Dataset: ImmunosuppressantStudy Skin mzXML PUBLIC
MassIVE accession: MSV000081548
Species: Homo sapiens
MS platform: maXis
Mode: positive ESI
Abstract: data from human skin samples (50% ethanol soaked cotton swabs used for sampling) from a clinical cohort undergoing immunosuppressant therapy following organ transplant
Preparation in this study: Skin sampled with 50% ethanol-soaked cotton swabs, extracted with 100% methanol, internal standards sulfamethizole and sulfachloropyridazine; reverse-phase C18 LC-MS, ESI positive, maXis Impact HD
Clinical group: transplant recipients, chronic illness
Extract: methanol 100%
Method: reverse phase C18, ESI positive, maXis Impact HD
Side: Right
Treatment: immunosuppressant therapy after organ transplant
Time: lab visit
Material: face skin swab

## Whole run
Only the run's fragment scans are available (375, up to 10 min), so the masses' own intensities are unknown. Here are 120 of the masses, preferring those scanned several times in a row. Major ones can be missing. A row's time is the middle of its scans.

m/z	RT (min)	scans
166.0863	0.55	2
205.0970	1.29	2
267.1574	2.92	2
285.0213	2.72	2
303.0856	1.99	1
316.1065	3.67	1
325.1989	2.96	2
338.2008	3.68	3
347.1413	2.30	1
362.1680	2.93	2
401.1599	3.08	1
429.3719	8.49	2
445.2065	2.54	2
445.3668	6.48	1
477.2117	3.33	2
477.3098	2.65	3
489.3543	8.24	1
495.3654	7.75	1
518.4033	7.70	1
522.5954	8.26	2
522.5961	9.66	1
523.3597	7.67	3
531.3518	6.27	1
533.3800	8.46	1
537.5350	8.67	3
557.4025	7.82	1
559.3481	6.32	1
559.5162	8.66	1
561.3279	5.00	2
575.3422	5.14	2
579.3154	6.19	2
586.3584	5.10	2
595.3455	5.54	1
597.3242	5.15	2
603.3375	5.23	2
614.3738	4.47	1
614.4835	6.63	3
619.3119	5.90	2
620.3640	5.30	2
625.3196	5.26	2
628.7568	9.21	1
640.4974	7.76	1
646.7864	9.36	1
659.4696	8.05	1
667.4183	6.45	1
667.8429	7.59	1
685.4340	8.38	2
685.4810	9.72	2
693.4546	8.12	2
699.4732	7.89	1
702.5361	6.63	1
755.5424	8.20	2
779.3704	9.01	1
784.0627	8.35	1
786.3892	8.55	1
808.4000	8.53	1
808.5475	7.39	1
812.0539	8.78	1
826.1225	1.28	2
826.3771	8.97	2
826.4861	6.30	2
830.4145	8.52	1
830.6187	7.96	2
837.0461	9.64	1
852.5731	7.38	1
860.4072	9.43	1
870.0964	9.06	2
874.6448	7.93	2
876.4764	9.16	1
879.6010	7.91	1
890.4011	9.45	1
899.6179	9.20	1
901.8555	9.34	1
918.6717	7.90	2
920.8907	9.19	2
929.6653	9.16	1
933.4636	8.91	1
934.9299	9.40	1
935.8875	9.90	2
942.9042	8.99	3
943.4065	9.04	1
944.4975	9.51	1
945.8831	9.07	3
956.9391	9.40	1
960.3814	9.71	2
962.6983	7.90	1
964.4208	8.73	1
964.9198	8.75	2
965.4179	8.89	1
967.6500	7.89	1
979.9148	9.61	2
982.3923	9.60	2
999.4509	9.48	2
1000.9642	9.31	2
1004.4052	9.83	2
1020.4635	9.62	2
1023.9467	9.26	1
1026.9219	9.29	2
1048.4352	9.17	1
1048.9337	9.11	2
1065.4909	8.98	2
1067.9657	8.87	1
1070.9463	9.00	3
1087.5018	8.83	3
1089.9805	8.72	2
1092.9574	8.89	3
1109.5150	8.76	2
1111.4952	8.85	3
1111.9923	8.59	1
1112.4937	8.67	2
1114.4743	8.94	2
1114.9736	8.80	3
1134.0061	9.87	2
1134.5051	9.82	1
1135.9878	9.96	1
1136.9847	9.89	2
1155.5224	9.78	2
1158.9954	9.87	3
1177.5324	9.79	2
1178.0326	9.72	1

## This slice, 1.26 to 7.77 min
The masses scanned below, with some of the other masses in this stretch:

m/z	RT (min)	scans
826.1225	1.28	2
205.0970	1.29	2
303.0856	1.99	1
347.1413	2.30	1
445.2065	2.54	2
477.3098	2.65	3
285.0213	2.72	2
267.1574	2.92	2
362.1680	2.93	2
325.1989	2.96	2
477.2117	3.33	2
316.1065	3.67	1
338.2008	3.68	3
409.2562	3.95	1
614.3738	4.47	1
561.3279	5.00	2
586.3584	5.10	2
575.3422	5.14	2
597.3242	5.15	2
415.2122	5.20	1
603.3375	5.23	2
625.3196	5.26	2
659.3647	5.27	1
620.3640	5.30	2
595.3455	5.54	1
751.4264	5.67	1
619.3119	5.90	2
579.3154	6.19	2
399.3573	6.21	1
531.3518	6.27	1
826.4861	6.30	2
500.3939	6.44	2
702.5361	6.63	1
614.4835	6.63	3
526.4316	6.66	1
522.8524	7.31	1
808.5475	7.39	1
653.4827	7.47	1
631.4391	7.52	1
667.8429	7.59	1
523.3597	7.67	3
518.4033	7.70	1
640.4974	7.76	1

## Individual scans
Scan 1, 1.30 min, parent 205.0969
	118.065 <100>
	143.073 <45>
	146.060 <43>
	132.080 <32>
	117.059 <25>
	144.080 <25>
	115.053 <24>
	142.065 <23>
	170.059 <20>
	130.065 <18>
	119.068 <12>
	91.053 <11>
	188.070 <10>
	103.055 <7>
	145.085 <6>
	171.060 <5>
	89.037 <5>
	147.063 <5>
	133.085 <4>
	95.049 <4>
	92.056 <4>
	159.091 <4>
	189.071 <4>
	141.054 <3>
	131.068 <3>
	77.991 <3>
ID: Putatively Tryptophan (C11H12N2O2, [M+H]+): NC(Cc1c[nH]c2ccccc12)C(=O)O. (Indoles and derivatives).
Assigned peaks: 188.070 C11H10NO2+ loss of NH3; 170.059 C11H8NO+ loss of H2O + NH3; 146.060 C9H8NO+ loss of C2H5NO; 144.080 C10H10N+ loss of CH3NO2; 143.073 C10H9N+•; 142.065 C10H8N+ loss of CH5NO2; 132.080 C9H10N+ (*Cc1c[nH]c2ccccc12); 130.065 C9H8N+ indolylmethyl (quinolinium); 118.065 C8H8N+ (*c1c[nH]c2ccccc12); 115.053 C9H7+ loss of C2H6N2O2; 91.053 C7H7+

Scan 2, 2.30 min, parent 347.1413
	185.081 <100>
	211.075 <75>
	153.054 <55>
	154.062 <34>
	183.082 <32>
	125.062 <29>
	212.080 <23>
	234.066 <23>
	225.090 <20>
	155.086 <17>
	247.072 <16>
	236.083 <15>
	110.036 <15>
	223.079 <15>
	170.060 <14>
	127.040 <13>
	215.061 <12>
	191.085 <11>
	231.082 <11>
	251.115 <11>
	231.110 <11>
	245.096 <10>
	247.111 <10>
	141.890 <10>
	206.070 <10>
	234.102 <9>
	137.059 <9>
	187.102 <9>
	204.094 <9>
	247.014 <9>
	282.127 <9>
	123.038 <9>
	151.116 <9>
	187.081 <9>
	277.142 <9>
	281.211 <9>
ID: Small ions: 155.086 C12H11+, 127.040 C6H7O3+.

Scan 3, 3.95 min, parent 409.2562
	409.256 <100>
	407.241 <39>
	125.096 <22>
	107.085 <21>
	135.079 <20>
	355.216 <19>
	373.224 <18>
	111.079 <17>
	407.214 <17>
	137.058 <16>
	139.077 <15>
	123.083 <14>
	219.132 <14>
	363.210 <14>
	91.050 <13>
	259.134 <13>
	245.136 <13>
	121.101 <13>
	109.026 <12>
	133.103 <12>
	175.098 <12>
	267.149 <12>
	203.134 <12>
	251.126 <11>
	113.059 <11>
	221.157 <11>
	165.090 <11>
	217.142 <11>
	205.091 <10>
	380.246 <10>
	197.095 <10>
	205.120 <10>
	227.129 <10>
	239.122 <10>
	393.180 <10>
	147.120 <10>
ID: Best ion formula, uncertain: C23H37O6+. This scan alone may not settle the call.

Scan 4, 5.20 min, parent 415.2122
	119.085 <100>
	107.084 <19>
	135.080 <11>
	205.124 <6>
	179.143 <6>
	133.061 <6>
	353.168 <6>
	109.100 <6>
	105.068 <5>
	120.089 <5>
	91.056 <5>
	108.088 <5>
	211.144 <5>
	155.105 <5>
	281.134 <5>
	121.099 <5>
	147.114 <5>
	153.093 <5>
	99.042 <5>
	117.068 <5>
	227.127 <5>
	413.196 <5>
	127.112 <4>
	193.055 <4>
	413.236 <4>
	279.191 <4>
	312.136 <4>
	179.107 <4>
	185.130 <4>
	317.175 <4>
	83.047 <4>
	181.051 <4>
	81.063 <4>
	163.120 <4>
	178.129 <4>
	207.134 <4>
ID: Composition C24H31O6+; not identified further.
Assigned peaks: 281.134 C22H17+; 227.127 C12H19O4+; 205.124 C13H17O2+; 179.143 C12H19O+; 135.080 C9H11O+; 127.112 C8H15O+; 119.085 C9H11+; 109.100 C8H13+

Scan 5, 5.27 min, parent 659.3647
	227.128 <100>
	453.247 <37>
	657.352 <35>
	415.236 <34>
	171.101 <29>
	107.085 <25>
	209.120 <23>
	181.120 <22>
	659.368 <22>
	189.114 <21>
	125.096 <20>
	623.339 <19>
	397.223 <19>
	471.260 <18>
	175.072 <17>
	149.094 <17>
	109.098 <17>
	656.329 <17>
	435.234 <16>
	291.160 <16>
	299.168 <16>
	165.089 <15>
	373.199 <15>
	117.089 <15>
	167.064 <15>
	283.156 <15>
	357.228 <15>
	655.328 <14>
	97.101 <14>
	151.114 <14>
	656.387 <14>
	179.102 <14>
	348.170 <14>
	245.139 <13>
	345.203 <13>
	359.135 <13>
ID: Small ions: 107.085 C8H11+, 97.101 C7H13+.

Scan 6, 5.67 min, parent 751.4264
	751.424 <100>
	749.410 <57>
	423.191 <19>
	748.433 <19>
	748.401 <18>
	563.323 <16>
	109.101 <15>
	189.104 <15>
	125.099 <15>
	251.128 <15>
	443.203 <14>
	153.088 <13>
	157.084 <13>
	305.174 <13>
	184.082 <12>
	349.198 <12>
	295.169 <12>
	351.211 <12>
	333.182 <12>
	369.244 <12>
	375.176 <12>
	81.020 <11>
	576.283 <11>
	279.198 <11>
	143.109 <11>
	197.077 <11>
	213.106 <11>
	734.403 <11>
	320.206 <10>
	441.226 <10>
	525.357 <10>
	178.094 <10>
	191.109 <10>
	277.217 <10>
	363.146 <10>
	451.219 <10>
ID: Losses from the precursor: NH3 to 734.403. Small ions: 109.101 C8H13+.

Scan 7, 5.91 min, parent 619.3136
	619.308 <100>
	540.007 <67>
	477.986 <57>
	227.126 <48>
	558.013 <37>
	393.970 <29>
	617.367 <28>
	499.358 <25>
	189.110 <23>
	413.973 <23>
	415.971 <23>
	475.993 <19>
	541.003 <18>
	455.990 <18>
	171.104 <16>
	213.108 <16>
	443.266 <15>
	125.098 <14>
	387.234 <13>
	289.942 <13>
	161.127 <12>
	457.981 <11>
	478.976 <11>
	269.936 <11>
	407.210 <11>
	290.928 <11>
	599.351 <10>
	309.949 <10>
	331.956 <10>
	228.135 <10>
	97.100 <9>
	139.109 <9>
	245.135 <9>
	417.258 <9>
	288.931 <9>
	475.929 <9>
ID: Not annotated.

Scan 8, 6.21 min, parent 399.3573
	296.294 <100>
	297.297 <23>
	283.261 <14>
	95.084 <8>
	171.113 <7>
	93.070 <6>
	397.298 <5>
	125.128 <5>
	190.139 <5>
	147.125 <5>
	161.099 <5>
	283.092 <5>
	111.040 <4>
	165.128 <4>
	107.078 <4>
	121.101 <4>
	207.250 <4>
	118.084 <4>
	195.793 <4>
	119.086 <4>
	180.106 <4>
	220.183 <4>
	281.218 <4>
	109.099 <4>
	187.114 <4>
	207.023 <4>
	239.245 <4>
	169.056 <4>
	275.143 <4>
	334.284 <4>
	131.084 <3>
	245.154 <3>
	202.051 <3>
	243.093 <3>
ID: Likely formula C23H46N2O3 ([M+H]+, ion C23H47N2O3+).
Assigned peaks: 296.294 C19H38NO+; 283.261 C18H35O2+; 171.113 C8H15N2O2+; 165.128 C11H17O+; 121.101 C9H13+; 93.070 C7H9+
Ranked candidates for C23H46N2O3 [M+H]+: 0.46 pendecamaine, CCCCCCCCCCCCCCCC(=O)NCCC[N+](C)(C)CC(=O)[O-]; 0.54 other

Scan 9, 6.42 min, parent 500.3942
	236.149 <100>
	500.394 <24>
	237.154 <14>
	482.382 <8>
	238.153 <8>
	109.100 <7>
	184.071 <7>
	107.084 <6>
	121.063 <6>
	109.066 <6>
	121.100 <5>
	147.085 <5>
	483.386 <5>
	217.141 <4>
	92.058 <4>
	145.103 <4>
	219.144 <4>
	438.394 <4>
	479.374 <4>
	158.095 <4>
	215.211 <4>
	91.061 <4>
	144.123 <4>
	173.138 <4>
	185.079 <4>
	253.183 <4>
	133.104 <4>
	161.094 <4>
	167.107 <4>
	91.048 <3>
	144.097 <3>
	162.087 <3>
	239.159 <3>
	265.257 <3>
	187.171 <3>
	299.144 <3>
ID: Likely formula C28H53NO6 ([M+H]+, ion C28H54NO6+).
Assigned peaks: 500.394 C28H54NO6+ precursor; 482.382 C28H52NO5+ loss of H2O; 236.149 C10H22NO5+; 109.066 C7H9O+

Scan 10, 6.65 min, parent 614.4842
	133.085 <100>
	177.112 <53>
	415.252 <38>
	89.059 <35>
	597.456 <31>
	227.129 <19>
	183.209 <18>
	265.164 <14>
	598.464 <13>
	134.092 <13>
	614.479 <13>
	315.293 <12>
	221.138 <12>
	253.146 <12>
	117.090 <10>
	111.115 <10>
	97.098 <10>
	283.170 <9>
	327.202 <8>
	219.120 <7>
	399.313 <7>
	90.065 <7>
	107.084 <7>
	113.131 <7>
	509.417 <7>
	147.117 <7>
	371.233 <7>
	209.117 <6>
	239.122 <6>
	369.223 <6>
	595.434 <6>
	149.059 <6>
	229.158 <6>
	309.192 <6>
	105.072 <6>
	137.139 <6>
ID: Likely formula C31H64O10 ([M+NH4]+, ion C31H68NO10+). Class: Organooxygen compounds.
Assigned peaks: 614.479 C31H68NO10+ precursor; 597.456 C31H65O10+ loss of NH3; 415.252 C18H39O10+; 327.202 C14H31O8+; 315.293 C22H37N+•; 309.192 C14H29O7+; 283.170 C19H23O2+; 265.164 C12H25O6+; 229.158 C16H21O+; 227.129 C12H19O4+; 221.138 C10H21O5+; 209.117 C12H17O3+; 149.059 C9H9O2+; 147.117 C11H15+; 117.090 C6H13O2+; 89.059 C4H9O2+
Ranked candidates for C31H64O10 [M+NH4]+: 0.32 CCCCCCCCCCCCCOCCOCCOCCOCCOCCOCCOCCOCCOCCO; 0.03 CC(C)CCCCCCCCCCOCCOCCOCCOCCOCCOCCOCCOCCOCCO; 0.65 other

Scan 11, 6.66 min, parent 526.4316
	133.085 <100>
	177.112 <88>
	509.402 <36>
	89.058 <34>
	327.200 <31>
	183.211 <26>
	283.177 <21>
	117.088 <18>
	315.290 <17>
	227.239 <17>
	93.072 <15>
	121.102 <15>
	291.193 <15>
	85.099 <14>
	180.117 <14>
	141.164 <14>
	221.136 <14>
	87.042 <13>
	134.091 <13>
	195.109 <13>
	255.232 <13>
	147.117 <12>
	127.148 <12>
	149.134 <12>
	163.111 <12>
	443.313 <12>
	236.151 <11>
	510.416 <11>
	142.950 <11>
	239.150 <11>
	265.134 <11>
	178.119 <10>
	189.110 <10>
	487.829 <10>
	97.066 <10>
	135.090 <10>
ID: Likely formula C27H56O8 ([M+NH4]+, ion C27H60NO8+). Class: Organooxygen compounds.
Assigned peaks: 509.402 C27H57O8+ loss of NH3; 327.200 C14H31O8+; 283.177 C12H27O7+; 255.232 C16H31O2+; 239.150 C10H23O6+; 183.211 C13H27+; 163.111 C11H15O+; 147.117 C11H15+; 141.164 C10H21+; 127.148 C9H19+; 121.102 C9H13+; 97.066 C6H9O+
Ranked candidates for C27H56O8 [M+NH4]+: 0.22 CCCCCCCCCCCCCOCCOCCOCCOCCOCCOCCOCCO; 0.15 CC(C)CCCCCCCCCCOCCOCCOCCOCCOCCOCCOCCO; 0.63 other

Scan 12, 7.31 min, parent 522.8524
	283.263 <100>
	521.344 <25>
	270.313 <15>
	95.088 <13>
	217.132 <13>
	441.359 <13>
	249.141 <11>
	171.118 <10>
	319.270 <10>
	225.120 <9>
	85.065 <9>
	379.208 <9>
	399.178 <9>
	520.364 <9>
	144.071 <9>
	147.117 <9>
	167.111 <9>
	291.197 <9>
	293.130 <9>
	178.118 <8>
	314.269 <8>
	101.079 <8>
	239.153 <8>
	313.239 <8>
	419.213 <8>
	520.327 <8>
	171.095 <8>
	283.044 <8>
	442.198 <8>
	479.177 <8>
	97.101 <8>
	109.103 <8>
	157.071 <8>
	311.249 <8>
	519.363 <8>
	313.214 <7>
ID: Small ions: 147.117 C11H15+, 97.101 C7H13+, 85.065 C5H9O+.

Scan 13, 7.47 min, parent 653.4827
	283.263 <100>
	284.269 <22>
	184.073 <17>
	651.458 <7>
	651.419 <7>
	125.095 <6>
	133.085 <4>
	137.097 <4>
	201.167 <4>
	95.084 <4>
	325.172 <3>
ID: Best ion formula, uncertain: C34H69O11+.
Assigned peaks: 283.263 C18H35O2+; 137.097 C9H13O+
Ranked candidates for C34H68O11 [M+H]+: 0.22 CCCCCCCCCCCCCCCC(=O)OCCOCCOCCOCCOCCOCCOCCOCCOCCO; 0.78 other

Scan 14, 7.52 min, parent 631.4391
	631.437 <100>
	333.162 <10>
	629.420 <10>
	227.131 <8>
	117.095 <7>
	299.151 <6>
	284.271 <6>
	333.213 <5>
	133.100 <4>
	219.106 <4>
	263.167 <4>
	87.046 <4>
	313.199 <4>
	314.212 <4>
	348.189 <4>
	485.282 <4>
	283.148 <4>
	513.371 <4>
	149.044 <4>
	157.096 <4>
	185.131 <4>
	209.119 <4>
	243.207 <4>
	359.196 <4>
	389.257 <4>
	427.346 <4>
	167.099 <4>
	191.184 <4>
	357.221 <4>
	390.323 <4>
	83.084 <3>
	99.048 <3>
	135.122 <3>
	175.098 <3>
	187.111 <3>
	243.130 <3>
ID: Best ion formula, uncertain: C32H64NaO10+. Another ion of the same compound would help confirm this.

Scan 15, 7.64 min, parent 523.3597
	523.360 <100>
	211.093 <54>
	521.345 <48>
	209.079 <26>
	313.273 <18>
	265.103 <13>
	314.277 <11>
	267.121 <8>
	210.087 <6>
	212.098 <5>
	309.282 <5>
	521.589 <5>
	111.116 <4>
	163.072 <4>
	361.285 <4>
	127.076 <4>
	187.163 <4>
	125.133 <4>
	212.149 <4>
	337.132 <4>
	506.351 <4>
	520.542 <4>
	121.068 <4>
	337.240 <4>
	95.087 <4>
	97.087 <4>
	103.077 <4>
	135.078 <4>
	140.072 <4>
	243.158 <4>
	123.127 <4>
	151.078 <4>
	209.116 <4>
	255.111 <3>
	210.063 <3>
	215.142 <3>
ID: Best ion formula, uncertain: C28H52NaO7+.
Assigned peaks: 523.360 C28H52NaO7+ precursor; 313.273 C19H37O3+; 215.142 C13H20NaO+; 211.093 C9H16NaO4+; 209.116 C10H18NaO3+; 209.079 C9H14NaO4+; 135.078 C7H12NaO+; 127.076 C7H11O2+; 125.133 C9H17+; 95.087 C7H11+

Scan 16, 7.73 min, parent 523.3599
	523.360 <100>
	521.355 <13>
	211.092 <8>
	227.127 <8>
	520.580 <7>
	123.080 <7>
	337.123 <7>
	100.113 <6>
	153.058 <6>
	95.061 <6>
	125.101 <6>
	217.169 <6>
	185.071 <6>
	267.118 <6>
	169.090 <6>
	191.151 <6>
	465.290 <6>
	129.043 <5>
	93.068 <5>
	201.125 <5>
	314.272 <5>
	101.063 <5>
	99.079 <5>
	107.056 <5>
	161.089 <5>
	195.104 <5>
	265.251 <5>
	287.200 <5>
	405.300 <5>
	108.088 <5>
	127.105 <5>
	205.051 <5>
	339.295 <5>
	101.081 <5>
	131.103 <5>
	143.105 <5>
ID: Composition C28H52NaO7+; not identified further. This scan alone may not settle the call.

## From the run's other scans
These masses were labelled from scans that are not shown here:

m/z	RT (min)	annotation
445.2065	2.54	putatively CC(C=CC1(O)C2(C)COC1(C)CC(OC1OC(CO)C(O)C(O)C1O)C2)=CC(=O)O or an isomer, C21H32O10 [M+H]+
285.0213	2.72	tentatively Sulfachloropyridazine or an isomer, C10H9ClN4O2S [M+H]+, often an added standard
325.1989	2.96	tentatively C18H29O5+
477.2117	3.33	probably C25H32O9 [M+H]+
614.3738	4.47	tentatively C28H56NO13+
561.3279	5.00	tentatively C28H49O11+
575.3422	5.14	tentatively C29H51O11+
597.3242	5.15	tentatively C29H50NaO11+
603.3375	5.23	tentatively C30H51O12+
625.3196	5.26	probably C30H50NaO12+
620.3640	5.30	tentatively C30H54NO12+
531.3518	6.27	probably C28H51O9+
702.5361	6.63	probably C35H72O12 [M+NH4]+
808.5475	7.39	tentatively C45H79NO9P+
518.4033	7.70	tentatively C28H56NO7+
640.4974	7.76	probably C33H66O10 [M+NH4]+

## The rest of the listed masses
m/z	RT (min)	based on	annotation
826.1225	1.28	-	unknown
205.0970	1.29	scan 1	putatively Tryptophan, C11H12N2O2 [M+H]+
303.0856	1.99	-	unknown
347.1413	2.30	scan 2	unknown
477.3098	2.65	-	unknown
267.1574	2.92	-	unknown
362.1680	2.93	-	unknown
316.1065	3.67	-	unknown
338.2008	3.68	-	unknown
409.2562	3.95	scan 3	tentatively C23H37O6+
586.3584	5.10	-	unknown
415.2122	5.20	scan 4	C24H31O6+
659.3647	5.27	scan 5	unknown
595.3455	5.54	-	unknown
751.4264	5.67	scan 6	unknown
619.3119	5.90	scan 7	unknown
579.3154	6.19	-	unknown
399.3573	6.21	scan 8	probably C23H46N2O3 [M+H]+
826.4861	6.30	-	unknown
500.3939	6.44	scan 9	probably C28H53NO6 [M+H]+
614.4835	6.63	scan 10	probably C31H64O10 [M+NH4]+
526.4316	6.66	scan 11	probably C27H56O8 [M+NH4]+
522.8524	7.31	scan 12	unknown
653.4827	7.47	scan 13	tentatively C34H69O11+
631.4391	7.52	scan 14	tentatively C32H64NaO10+
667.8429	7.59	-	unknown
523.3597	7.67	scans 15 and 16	tentatively C28H52NaO7+